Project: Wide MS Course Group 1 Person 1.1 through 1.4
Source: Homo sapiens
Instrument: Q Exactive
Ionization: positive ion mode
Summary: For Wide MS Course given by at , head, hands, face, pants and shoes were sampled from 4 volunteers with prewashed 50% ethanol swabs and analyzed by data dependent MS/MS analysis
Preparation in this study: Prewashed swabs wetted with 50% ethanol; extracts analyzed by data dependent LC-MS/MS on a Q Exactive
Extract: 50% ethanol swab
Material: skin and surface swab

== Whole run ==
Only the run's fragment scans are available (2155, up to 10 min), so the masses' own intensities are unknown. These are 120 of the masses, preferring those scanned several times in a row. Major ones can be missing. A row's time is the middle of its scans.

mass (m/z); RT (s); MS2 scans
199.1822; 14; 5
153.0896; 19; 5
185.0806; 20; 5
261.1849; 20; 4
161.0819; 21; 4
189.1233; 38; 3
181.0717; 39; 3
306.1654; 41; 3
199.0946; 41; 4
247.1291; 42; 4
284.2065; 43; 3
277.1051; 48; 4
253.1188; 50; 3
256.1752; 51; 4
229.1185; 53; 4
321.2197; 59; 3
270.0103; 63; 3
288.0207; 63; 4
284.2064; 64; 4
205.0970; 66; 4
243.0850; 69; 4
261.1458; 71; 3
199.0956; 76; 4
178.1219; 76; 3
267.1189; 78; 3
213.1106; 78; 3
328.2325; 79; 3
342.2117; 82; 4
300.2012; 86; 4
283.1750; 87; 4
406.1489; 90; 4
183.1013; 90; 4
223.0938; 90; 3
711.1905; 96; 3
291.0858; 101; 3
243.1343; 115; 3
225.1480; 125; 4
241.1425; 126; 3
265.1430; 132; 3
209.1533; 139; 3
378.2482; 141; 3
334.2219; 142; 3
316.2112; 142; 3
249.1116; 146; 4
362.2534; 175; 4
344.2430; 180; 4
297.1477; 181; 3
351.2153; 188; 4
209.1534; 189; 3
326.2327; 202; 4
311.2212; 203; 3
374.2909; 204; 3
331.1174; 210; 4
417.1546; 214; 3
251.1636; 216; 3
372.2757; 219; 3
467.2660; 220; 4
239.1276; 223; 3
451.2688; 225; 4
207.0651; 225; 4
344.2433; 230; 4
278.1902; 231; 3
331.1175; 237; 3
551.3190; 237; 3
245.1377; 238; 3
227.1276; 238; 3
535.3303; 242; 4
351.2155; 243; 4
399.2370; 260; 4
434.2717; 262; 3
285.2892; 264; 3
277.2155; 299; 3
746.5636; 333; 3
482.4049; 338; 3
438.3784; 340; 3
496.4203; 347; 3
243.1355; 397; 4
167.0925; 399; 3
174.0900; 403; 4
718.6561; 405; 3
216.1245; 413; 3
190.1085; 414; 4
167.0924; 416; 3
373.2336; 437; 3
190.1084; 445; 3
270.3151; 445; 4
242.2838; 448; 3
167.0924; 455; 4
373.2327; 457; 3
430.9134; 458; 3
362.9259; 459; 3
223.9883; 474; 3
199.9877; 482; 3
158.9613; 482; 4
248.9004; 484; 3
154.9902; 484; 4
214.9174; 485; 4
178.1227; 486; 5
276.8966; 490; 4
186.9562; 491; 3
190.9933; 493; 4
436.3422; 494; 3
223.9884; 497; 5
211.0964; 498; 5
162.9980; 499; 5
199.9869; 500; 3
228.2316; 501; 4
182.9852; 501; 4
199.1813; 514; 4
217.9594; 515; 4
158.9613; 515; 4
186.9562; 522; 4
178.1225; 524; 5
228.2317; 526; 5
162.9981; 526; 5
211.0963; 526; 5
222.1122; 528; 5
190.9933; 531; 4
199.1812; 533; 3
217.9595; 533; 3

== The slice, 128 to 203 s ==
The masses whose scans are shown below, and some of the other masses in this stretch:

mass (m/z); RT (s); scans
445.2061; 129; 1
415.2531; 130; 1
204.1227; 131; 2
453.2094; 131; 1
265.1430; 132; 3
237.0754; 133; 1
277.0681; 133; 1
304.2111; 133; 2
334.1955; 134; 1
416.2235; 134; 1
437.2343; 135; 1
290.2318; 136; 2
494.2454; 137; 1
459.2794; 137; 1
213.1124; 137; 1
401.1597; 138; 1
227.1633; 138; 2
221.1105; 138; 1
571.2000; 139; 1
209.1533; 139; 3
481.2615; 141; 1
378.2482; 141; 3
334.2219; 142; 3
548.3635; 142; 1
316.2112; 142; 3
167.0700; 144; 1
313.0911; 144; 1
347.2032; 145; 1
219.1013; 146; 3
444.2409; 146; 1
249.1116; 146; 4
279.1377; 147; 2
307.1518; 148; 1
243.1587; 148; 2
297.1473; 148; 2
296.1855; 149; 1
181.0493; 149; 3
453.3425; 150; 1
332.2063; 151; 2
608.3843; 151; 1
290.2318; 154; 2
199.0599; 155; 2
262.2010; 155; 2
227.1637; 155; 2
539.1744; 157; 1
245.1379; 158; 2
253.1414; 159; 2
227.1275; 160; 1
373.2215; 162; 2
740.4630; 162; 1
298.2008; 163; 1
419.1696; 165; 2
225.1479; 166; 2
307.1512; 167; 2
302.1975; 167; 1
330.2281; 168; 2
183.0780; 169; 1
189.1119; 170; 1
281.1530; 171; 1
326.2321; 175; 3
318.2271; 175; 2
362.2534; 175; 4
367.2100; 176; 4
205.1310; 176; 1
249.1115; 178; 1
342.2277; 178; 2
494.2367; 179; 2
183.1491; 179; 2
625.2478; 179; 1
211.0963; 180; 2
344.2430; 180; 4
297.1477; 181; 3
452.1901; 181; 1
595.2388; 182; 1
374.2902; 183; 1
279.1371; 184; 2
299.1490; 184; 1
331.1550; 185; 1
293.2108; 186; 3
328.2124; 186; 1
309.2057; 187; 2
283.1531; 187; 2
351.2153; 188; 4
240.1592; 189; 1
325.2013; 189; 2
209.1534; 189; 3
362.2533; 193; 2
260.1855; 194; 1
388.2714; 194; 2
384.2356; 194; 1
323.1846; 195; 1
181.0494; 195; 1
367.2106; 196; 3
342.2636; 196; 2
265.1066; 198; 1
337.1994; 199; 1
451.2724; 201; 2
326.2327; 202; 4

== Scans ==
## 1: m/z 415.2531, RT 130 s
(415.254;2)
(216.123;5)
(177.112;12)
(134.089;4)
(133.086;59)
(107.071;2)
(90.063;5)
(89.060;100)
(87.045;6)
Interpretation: Tentative: Nonaethylene glycol (C18H38O10, [M+H]+), OCCOCCOCCOCCOCCOCCOCCOCCOCCO, or a close isomer.
Assigned peaks: 87.045 = C4H7O2+ | 89.060 = C4H9O2+ | 107.071 = C4H11O3+ | 133.086 = C6H13O3+ | 177.112 = C8H17O4+ | 415.254 = precursor

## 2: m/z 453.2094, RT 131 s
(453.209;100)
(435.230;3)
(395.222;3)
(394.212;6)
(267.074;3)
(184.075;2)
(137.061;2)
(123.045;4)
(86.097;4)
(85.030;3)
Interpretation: Appears at about the same time as scan 1, and together they fit one molecule, C18H38O10, as [M+H]+ there and [M+K]+ here. From this scan alone: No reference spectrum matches. No confident formula. Low-mass fragments fit 86.097 C5H12N+.

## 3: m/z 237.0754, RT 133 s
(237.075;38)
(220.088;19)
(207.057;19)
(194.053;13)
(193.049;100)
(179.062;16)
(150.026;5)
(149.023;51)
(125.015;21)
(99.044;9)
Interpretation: Ion C12H13O5+, likely [M+H]+ of C12H12O5; structure open. (p = 0.82).
Assigned peaks: 99.044 = C5H7O2+ | 149.023 = C8H5O3+ | 193.049 = C10H9O4+ | 237.075 = precursor

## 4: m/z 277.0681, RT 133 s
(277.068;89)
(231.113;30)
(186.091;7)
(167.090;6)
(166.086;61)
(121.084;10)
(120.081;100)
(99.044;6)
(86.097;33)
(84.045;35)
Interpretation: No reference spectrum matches. No confident formula. Low-mass fragments fit 99.044 C5H7O2+, 84.045 C4H6NO+. Possible markers: 84.045 (glutamate or glutamine fragment).

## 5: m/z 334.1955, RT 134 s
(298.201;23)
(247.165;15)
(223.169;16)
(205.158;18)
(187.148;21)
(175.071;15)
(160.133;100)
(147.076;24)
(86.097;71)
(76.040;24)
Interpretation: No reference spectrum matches. Tentative formulas, best first: C16H33NO2PS+ 0.30; C14H28N3O6+ 0.16. Low-mass fragments fit 160.133 C8H18NO2+, 147.076 C5H11N2O3+, 86.097 C5H12N+, 76.040 C2H6NO2+. Possible markers: 86.097 (leucine or isoleucine immonium).

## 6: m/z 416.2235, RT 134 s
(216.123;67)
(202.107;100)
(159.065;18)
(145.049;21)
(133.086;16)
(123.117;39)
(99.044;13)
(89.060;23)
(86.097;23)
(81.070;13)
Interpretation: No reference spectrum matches. No confident formula. Low-mass fragments fit 133.086 C6H13O3+, 123.117 C9H15+, 99.044 C5H7O2+, 89.060 C4H9O2+, 86.097 C5H12N+, 81.070 C6H9+. Possible markers: 133.086 (polyethylene glycol unit), 89.060 (polyethylene glycol unit), 86.097 (leucine or isoleucine immonium).

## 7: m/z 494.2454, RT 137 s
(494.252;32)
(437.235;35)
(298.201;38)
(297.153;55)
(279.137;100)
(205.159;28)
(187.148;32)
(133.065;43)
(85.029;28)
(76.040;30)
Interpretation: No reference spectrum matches. No confident formula. Low-mass fragments fit 85.029 C4H5O2+, 76.040 C2H6NO2+.

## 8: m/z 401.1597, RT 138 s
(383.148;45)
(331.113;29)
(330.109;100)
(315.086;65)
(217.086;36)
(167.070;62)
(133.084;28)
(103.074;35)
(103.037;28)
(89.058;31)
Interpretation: Ion C22H25O7+, likely [M+H]+ of C22H24O7; structure open. (p = 0.75).
Assigned peaks: 167.070 = C9H11O3+ | 217.086 = C13H13O3+ | 315.086 = C17H15O6+ | 330.109 = C18H18O6+• | 383.148 = C22H23O6+
Candidates for C22H26O8 [M+H-H2O]+, with the chance of each: syringaresinol, COc1cc(C2OCC3C(c4cc(OC)c(O)c(OC)c4)OCC23)cc(OC)c1O: 0.17 | something else: 0.83

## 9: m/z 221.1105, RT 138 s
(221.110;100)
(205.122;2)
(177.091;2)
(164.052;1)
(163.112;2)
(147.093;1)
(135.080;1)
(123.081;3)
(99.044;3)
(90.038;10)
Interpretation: Ion formula probably C12H17N2S+. This spectrum alone may not be enough to confirm it.

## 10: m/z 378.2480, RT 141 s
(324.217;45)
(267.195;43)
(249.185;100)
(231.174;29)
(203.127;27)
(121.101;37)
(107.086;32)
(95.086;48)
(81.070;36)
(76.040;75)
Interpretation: Ion C18H36NO7+, likely [M+H]+ of C18H35NO7; structure open. (p = 0.86).
Assigned peaks: 76.040 = C2H6NO2+ | 81.070 = C6H9+ | 95.086 = C7H11+ | 107.086 = C8H11+ | 121.101 = C9H13+ | 203.127 = C10H19O4+ | 231.174 = C16H23O+ | 249.185 = C16H25O2+ | 267.195 = C16H27O3+ | 324.217 = C18H30NO4+

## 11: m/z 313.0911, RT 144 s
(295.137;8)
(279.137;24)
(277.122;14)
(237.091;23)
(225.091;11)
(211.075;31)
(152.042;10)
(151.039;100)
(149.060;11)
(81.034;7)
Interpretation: Ion formula probably C14H17O8+. Much of the strong signal is not assigned to this ion.

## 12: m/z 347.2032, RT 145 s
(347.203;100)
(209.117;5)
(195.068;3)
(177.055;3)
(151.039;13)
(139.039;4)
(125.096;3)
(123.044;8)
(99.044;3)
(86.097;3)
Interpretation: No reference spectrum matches. No confident formula. Low-mass fragments fit 139.039 C7H7O3+, 123.044 C7H7O2+, 99.044 C5H7O2+, 86.097 C5H12N+. Possible markers: 86.097 (leucine or isoleucine immonium).

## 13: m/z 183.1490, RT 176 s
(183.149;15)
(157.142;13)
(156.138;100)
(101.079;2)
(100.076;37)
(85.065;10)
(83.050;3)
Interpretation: Ion C10H19N2O+, likely [M+H]+ of C10H18N2O; structure open. (p = 0.99).
Assigned peaks: 85.065 = C5H9O+ | 100.076 = C5H10NO+ | 156.138 = C9H18NO+ | 183.149 = precursor

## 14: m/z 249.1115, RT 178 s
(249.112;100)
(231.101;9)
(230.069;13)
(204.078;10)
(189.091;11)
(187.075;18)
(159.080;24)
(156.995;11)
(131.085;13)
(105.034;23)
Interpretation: The ion is C14H17O4+. (p = 1.00).
Assigned peaks: 105.034 = C7H5O+ | 131.085 = C10H11+ | 159.080 = C11H11O+ | 187.075 = C12H11O2+ | 189.091 = C12H13O2+ | 204.078 = C12H12O3+• | 231.101 = C14H15O3+ | 249.112 = precursor

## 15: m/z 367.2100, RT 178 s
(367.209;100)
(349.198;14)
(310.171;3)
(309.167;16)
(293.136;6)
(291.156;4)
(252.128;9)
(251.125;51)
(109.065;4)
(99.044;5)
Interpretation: The ion is C18H32NaO6+. This ion alone may not settle the call. (p = 0.92).
Assigned peaks: 99.044 = C5H7O2+ | 109.065 = C7H9O+ | 251.125 = C12H20NaO4+ | 291.156 = C15H24NaO4+ | 293.136 = C14H22NaO5+ | 309.167 = C15H26NaO5+ | 349.198 = C18H30NaO5+ | 367.209 = precursor

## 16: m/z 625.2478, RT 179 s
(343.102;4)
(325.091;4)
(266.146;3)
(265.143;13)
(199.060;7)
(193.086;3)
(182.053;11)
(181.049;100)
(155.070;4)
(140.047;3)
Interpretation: Tentatively COc1cc(C(=O)OCC2OC(OC3CC4(C)COC(C)(C3)C4(O)C=CC(C)=CC(=O)O)C(O)C(O)C2O)cc(OC)c1O or a related isomer (C30H40O14, [M+H]+). (p = 0.64).
Assigned peaks: 181.049 = C9H9O4+ | 199.060 = C9H11O5+ | 265.143 = C15H21O4+ | 325.091 = C15H17O8+ | 343.102 = C15H19O9+

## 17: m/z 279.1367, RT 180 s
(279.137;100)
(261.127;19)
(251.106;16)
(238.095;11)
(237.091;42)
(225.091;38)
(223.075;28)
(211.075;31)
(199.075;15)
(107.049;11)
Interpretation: Ion C19H19O2+, likely [M+H]+ of C19H18O2; structure open. (p = 0.89).
Assigned peaks: 107.049 = C7H7O+ | 199.075 = C13H11O2+ | 211.075 = C14H11O2+ | 223.075 = C15H11O2+ | 225.091 = C15H13O2+ | 237.091 = C16H13O2+ | 251.106 = C17H15O2+ | 261.127 = C19H17O+ | 279.137 = precursor
Candidates for C19H18O2 [M+H]+, with the chance of each: Oc1ccc2cc1-c1cc(ccc1O)CCC=CC=CC2: 0.21 | Oc1ccc2cc1Oc1ccc(cc1)CCC=CC=CC2: 0.08 | something else: 0.71

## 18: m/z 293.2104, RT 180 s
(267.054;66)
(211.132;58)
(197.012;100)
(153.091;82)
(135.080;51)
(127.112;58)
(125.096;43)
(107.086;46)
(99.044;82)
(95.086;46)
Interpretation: Ion C18H29O3+, likely [M+H]+ of C18H28O3; structure open. (p = 0.92).
Assigned peaks: 95.086 = C7H11+ | 99.044 = C5H7O2+ | 107.086 = C8H11+ | 127.112 = C8H15O+ | 135.080 = C9H11O+ | 153.091 = C9H13O2+ | 211.132 = C12H19O3+

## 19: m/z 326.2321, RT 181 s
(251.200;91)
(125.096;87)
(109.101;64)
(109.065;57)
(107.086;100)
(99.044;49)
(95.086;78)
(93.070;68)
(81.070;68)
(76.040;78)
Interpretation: The ion is C18H32NO4+. (p = 0.99).
Assigned peaks: 76.040 = C2H6NO2+ | 81.070 = C6H9+ | 93.070 = C7H9+ | 95.086 = C7H11+ | 99.044 = C5H7O2+ | 107.086 = C8H11+ | 109.065 = C7H9O+ | 109.101 = C8H13+ | 251.200 = C16H27O2+

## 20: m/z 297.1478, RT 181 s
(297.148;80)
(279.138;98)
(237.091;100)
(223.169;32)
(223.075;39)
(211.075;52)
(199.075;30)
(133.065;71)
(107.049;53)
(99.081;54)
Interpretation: The ion is C19H21O3+. (p = 1.00).
Assigned peaks: 99.081 = C6H11O+ | 107.049 = C7H7O+ | 133.065 = C9H9O+ | 199.075 = C13H11O2+ | 211.075 = C14H11O2+ | 223.075 = C15H11O2+ | 237.091 = C16H13O2+ | 279.138 = C19H19O2+ | 297.148 = precursor

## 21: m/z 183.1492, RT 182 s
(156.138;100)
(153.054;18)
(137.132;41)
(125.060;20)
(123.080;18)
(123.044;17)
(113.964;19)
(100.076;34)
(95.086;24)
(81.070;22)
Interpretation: Ion C10H19N2O+, likely [M+H]+ of C10H18N2O; structure open. A better scan would help confirm this. (p = 0.75).
Assigned peaks: 81.070 = C6H9+ | 95.086 = C7H11+ | 100.076 = C5H10NO+ | 156.138 = C9H18NO+

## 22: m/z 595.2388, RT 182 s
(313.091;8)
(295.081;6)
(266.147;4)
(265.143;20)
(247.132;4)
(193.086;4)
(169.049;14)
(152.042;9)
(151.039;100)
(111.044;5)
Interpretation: Ion formula probably C29H39O13+. (p = 0.81).
Assigned peaks: 111.044 = C6H7O2+ | 151.039 = C8H7O3+ | 169.049 = C8H9O4+ | 193.086 = C11H13O3+ | 247.132 = C15H19O3+ | 265.143 = C15H21O4+ | 295.081 = C14H15O7+ | 313.091 = C14H17O8+

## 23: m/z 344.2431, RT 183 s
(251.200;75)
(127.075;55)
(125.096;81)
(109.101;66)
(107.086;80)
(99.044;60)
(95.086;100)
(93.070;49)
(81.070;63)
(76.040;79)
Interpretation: Ion C18H34NO5+, likely [M+H]+ of C18H33NO5; structure open. (p = 0.76).
Assigned peaks: 76.040 = C2H6NO2+ | 81.070 = C6H9+ | 93.070 = C7H9+ | 95.086 = C7H11+ | 99.044 = C5H7O2+ | 107.086 = C8H11+ | 109.101 = C8H13+ | 127.075 = C7H11O2+ | 251.200 = C16H27O2+

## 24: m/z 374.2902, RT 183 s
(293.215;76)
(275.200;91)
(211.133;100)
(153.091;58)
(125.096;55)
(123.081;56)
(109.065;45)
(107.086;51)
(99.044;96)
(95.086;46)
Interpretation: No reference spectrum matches. Tentative formulas, best first: C20H40NO5+ 0.69. If C20H40NO5+: fragments: 275.200 C18H27O2+, 153.091 C9H13O2+, 109.065 C7H9O+, 107.086 C8H11+, 99.044 C5H7O2+, 95.086 C7H11+.

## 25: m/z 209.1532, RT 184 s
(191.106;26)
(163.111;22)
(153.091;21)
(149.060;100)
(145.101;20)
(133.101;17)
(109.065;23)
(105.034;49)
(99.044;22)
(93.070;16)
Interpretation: Ion C13H21O2+, likely [M+H]+ of C13H20O2; structure open. (p = 0.83).
Assigned peaks: 93.070 = C7H9+ | 99.044 = C5H7O2+ | 105.034 = C7H5O+ | 109.065 = C7H9O+ | 133.101 = C10H13+ | 145.101 = C11H13+ | 153.091 = C9H13O2+ | 163.111 = C11H15O+
Candidates for C13H20O2 [M+H]+, with the chance of each: CC(=O)C=CC12OC1(C)CCCC2(C)C: 0.12 | CC1=CC(=O)CC(C)(C)C1C=CC(C)O: 0.06 | something else: 0.82

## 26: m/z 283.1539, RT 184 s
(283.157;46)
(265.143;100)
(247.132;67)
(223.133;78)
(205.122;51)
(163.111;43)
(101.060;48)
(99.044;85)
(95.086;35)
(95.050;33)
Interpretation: The ion is C15H23O5+. (p = 1.00).
Assigned peaks: 95.050 = C6H7O+ | 95.086 = C7H11+ | 99.044 = C5H7O2+ | 101.060 = C5H9O2+ | 163.111 = C11H15O+ | 205.122 = C13H17O2+ | 223.133 = C13H19O3+ | 247.132 = C15H19O3+ | 265.143 = C15H21O4+ | 283.157 = precursor

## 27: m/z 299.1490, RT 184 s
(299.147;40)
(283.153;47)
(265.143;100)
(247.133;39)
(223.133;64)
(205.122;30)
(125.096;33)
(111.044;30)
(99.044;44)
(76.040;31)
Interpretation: Ion formula probably C15H23O6+. This ion alone may not settle the call. (p = 0.77).
Assigned peaks: 99.044 = C5H7O2+ | 111.044 = C6H7O2+ | 205.122 = C13H17O2+ | 223.133 = C13H19O3+ | 299.147 = precursor

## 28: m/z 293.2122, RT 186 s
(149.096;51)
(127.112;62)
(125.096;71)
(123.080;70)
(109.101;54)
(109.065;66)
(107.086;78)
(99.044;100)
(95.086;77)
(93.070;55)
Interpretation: The ion is C18H29O3+. (p = 1.00).
Assigned peaks: 93.070 = C7H9+ | 95.086 = C7H11+ | 99.044 = C5H7O2+ | 107.086 = C8H11+ | 109.065 = C7H9O+ | 109.101 = C8H13+ | 127.112 = C8H15O+ | 149.096 = C10H13O+

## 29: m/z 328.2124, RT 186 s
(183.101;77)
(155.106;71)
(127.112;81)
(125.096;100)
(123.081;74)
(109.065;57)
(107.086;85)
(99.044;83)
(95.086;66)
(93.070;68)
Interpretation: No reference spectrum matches. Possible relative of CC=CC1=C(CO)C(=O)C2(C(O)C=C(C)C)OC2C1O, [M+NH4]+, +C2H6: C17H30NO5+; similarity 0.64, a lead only. Tentative formulas, best first: C17H30NO5+ 0.34. Low-mass fragments fit 155.106 C9H15O2+, 127.112 C8H15O+, 109.065 C7H9O+, 107.086 C8H11+, 99.044 C5H7O2+, 95.086 C7H11+, 93.070 C7H9+.

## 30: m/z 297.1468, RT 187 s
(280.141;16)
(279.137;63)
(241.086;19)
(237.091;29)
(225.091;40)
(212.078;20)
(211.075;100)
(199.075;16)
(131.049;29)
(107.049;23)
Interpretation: Ion C19H21O3+, likely [M+H]+ of C19H20O3; structure open. (p = 0.98).
Assigned peaks: 107.049 = C7H7O+ | 131.049 = C9H7O+ | 199.075 = C13H11O2+ | 211.075 = C14H11O2+ | 225.091 = C15H13O2+ | 237.091 = C16H13O2+ | 241.086 = C15H13O3+ | 279.137 = C19H19O2+
Candidates for C19H20O3 [M+H]+, with the chance of each: Acerogenin L, O=C1CCCCc2ccc(cc2)Oc2cc(ccc2O)CC1: 0.06 | Oc1ccc2cc1Oc1ccc(cc1)CCC(O)CCC=C2 (in silico): 0.04 | something else: 0.90

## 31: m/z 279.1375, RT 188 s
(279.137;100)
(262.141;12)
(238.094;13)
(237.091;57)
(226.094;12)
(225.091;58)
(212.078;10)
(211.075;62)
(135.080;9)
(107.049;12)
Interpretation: The ion is C19H19O2+. (p = 0.96).
Assigned peaks: 107.049 = C7H7O+ | 135.080 = C9H11O+ | 211.075 = C14H11O2+ | 225.091 = C15H13O2+ | 237.091 = C16H13O2+ | 279.137 = precursor

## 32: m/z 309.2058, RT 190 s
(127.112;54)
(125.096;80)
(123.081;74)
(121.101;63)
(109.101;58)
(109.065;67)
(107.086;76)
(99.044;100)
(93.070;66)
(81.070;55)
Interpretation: The ion is C18H29O4+. (p = 1.00).
Assigned peaks: 81.070 = C6H9+ | 93.070 = C7H9+ | 99.044 = C5H7O2+ | 107.086 = C8H11+ | 109.065 = C7H9O+ | 109.101 = C8H13+ | 121.101 = C9H13+ | 127.112 = C8H15O+

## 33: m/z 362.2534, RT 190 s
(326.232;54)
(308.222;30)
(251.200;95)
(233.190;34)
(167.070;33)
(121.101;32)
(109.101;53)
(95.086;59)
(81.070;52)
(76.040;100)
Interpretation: Ion C18H36NO6+, likely [M+H]+ of C18H35NO6; structure open. (p = 0.98).
Assigned peaks: 76.040 = C2H6NO2+ | 81.070 = C6H9+ | 95.086 = C7H11+ | 109.101 = C8H13+ | 121.101 = C9H13+ | 167.070 = C9H11O3+ | 233.190 = C16H25O+ | 251.200 = C16H27O2+ | 308.222 = C18H30NO3+ | 326.232 = C18H32NO4+
Candidates for C18H35NO6 [M+H]+, with the chance of each: O=C(O)CNC(=O)CCCCCCCC(O)C(O)CCCCCCO (in silico): 0.16 | something else: 0.84

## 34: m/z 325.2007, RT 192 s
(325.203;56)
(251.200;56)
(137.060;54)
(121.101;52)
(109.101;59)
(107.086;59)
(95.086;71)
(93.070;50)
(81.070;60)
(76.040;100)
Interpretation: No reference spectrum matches. No confident formula. Mass differences fit C2H2O3 to 251.200. Low-mass fragments fit 121.101 C9H13+, 109.101 C8H13+, 107.086 C8H11+, 95.086 C7H11+, 93.070 C7H9+, 81.070 C6H9+, 76.040 C2H6NO2+.

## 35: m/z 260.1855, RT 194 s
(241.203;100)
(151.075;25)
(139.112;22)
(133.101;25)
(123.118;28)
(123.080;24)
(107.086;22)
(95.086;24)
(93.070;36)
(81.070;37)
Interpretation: Ion formula probably C13H26NO4+. A better scan would help confirm this.

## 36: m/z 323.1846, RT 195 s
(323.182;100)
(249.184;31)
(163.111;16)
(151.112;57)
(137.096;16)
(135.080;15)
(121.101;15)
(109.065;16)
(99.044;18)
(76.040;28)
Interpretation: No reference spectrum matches. No confident formula. Mass differences fit C2H2O3 to 249.184. Low-mass fragments fit 163.111 C11H15O+, 151.112 C10H15O+, 137.096 C9H13O+, 135.080 C9H11O+, 121.101 C9H13+, 109.065 C7H9O+, 99.044 C5H7O2+, 76.040 C2H6NO2+.

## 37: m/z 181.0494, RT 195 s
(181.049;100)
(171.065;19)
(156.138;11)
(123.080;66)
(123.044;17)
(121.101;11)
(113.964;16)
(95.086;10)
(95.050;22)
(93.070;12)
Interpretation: The ion is C9H9O4+. Possibly formed in the source.

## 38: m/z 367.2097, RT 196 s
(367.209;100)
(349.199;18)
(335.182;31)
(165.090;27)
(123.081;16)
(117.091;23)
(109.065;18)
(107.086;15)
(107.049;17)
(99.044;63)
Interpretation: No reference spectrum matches. No confident formula. Mass differences fit H2O to 349.199. Low-mass fragments fit 117.091 C6H13O2+, 109.065 C7H9O+, 107.086 C8H11+, 107.049 C7H7O+, 99.044 C5H7O2+.

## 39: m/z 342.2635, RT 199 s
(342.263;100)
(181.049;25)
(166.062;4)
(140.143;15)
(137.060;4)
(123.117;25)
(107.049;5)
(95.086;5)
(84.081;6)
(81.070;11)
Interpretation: Ion formula probably C19H36NO4+. (p = 0.58).
Assigned peaks: 81.070 = C6H9+ | 84.081 = C5H10N+ | 95.086 = C7H11+ | 107.049 = C7H7O+ | 123.117 = C9H15+ | 137.060 = C8H9O2+ | 140.143 = C9H18N+ | 166.062 = C9H10O3+• | 342.263 = precursor

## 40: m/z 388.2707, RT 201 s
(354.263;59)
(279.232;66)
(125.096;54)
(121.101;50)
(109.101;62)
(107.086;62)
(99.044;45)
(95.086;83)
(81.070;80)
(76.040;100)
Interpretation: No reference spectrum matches. No confident formula. Low-mass fragments fit 121.101 C9H13+, 109.101 C8H13+, 107.086 C8H11+, 99.044 C5H7O2+, 95.086 C7H11+, 81.070 C6H9+, 76.040 C2H6NO2+.

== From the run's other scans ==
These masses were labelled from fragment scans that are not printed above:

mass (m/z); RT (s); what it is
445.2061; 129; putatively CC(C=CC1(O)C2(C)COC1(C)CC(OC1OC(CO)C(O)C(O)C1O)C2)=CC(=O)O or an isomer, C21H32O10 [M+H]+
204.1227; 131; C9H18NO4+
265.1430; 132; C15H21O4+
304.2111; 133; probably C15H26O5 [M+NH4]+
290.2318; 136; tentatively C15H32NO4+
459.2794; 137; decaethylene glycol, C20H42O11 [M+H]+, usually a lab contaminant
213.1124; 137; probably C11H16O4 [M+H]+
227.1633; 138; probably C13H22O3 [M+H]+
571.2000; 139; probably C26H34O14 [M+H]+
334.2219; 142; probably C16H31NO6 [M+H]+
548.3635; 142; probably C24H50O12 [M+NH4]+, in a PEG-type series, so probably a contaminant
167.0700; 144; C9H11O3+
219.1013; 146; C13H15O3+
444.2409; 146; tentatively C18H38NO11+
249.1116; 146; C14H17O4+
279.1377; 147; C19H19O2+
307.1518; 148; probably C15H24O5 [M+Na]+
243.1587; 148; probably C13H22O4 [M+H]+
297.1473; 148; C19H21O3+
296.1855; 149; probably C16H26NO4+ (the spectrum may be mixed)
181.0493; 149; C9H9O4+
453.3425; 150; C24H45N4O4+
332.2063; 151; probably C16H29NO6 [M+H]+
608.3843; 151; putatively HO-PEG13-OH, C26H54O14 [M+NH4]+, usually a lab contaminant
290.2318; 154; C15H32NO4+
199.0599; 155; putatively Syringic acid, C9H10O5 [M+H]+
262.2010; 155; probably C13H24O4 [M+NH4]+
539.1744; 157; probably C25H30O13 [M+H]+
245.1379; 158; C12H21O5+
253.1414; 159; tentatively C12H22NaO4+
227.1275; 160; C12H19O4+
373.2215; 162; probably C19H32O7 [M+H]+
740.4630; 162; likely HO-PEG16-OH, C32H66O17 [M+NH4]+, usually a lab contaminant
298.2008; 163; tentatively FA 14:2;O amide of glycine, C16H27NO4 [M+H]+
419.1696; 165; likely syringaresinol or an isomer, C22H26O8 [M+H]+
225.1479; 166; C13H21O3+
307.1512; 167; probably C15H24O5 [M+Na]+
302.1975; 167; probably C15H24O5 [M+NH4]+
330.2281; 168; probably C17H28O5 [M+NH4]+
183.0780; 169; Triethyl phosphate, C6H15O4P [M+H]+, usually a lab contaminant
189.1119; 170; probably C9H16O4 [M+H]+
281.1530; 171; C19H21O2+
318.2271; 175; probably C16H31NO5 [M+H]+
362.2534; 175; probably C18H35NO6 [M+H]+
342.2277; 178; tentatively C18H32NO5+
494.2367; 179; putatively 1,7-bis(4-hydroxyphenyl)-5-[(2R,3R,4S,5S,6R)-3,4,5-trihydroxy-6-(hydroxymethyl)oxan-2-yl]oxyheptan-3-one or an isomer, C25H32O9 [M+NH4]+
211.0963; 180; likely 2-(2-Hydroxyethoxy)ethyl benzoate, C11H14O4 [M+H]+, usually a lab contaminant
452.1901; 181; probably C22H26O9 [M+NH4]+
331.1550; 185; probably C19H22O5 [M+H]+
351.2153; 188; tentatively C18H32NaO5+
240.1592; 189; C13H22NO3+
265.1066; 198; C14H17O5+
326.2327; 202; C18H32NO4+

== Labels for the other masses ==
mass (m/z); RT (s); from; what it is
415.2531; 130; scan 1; tentatively Nonaethylene glycol or an isomer, C18H38O10 [M+H]+, usually a lab contaminant
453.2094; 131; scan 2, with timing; probably [M+K]+ of the molecule that gives 415.2531 (tentatively Nonaethylene glycol or an isomer), usually a lab contaminant
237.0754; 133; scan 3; probably C12H12O5 [M+H]+
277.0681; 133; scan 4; unassigned
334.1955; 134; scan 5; unassigned
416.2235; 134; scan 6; unassigned
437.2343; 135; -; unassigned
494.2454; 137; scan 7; unassigned
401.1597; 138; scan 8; probably C22H24O7 [M+H]+
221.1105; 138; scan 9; tentatively C12H17N2S+
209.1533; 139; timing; probably [M+H-H2O]+ of the molecule that gives 227.1633 (C13H22O3)
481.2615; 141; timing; probably [M+Na]+ of the molecule that gives 459.2794 (decaethylene glycol), usually a lab contaminant
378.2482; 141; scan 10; probably C18H35NO7 [M+H]+
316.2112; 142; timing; probably [M+H-H2O]+ of the molecule that gives 334.2219 (C16H31NO6)
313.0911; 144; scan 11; tentatively C14H17O8+ (the spectrum may be mixed)
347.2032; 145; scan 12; unassigned
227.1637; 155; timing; probably [M+H-H2O]+ of the molecule that gives 262.2010 (C13H24O4)
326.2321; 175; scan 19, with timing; probably [M+H-2H2O]+ of the molecule that gives 362.2534 (C18H35NO6)
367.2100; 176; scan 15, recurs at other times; probably C18H32NaO6+ (perhaps background, or a peak's tail)
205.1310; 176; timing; probably [M+Na]+ of the molecule that gives 183.1491 (C10H18N2O)
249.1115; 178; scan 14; C14H17O4+
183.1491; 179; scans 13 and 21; probably C10H18N2O [M+H]+
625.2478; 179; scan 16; tentatively COc1cc(C(=O)OCC2OC(OC3CC4(C)COC(C)(C3)C4(O)C=CC(C)=CC(=O)O)C(O)C(O)C2O)cc(OC)c1O or an isomer, C30H40O14 [M+H]+
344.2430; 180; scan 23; probably C18H33NO5 [M+H]+
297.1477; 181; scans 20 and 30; probably C19H20O3 [M+H]+
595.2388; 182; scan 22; tentatively C29H39O13+
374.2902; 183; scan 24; unassigned
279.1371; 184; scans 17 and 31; probably C19H18O2 [M+H]+
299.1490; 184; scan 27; tentatively C15H23O6+
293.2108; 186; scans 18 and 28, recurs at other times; probably C18H28O3 [M+H]+ (perhaps background, or a peak's tail)
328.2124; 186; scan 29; unassigned
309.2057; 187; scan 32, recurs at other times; C18H29O4+ (perhaps background, or a peak's tail)
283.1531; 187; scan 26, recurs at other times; C15H23O5+ (perhaps background, or a peak's tail)
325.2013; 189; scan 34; unassigned
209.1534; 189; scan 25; probably C13H20O2 [M+H]+
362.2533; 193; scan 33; probably C18H35NO6 [M+H]+
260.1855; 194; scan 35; tentatively C13H26NO4+
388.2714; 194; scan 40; unassigned
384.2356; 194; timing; probably [M+Na]+ of the molecule that gives 362.2533 (C18H35NO6)
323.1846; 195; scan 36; unassigned
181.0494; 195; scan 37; probably C9H9O4+
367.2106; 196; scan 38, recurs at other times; unassigned (perhaps background, or a peak's tail)
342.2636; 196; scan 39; tentatively C19H36NO4+
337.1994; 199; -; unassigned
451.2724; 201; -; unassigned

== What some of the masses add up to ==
- At 130 s, 2 masses probably come from one molecule, tentatively Nonaethylene glycol or an isomer (C18H38O10), usually a lab contaminant: 415.2531 [M+H]+ and 453.2094 [M+K]+.
- At 137 s, 2 masses probably come from one molecule, decaethylene glycol (C20H42O11), usually a lab contaminant: 459.2794 [M+H]+ and 481.2615 [M+Na]+.
- At 138 s, 2 masses probably come from one molecule, C13H22O3: 227.1633 [M+H]+ and 209.1533 [M+H-H2O]+.
- At 142 s, 2 masses probably come from one molecule, C16H31NO6: 334.2219 [M+H]+ and 316.2112 [M+H-H2O]+.
- At 155 s, 2 masses probably come from one molecule, C13H24O4: 262.2010 [M+NH4]+ and 227.1637 [M+H-H2O]+.
- At 175 s, 2 masses probably come from one molecule, C18H35NO6: 362.2534 [M+H]+ and 326.2321 [M+H-2H2O]+.
- At 179 s, 2 masses probably come from one molecule, C10H18N2O: 183.1491 [M+H]+ and 205.1310 [M+Na]+.
- At 193 s, 2 masses probably come from one molecule, C18H35NO6: 362.2533 [M+H]+ and 384.2356 [M+Na]+.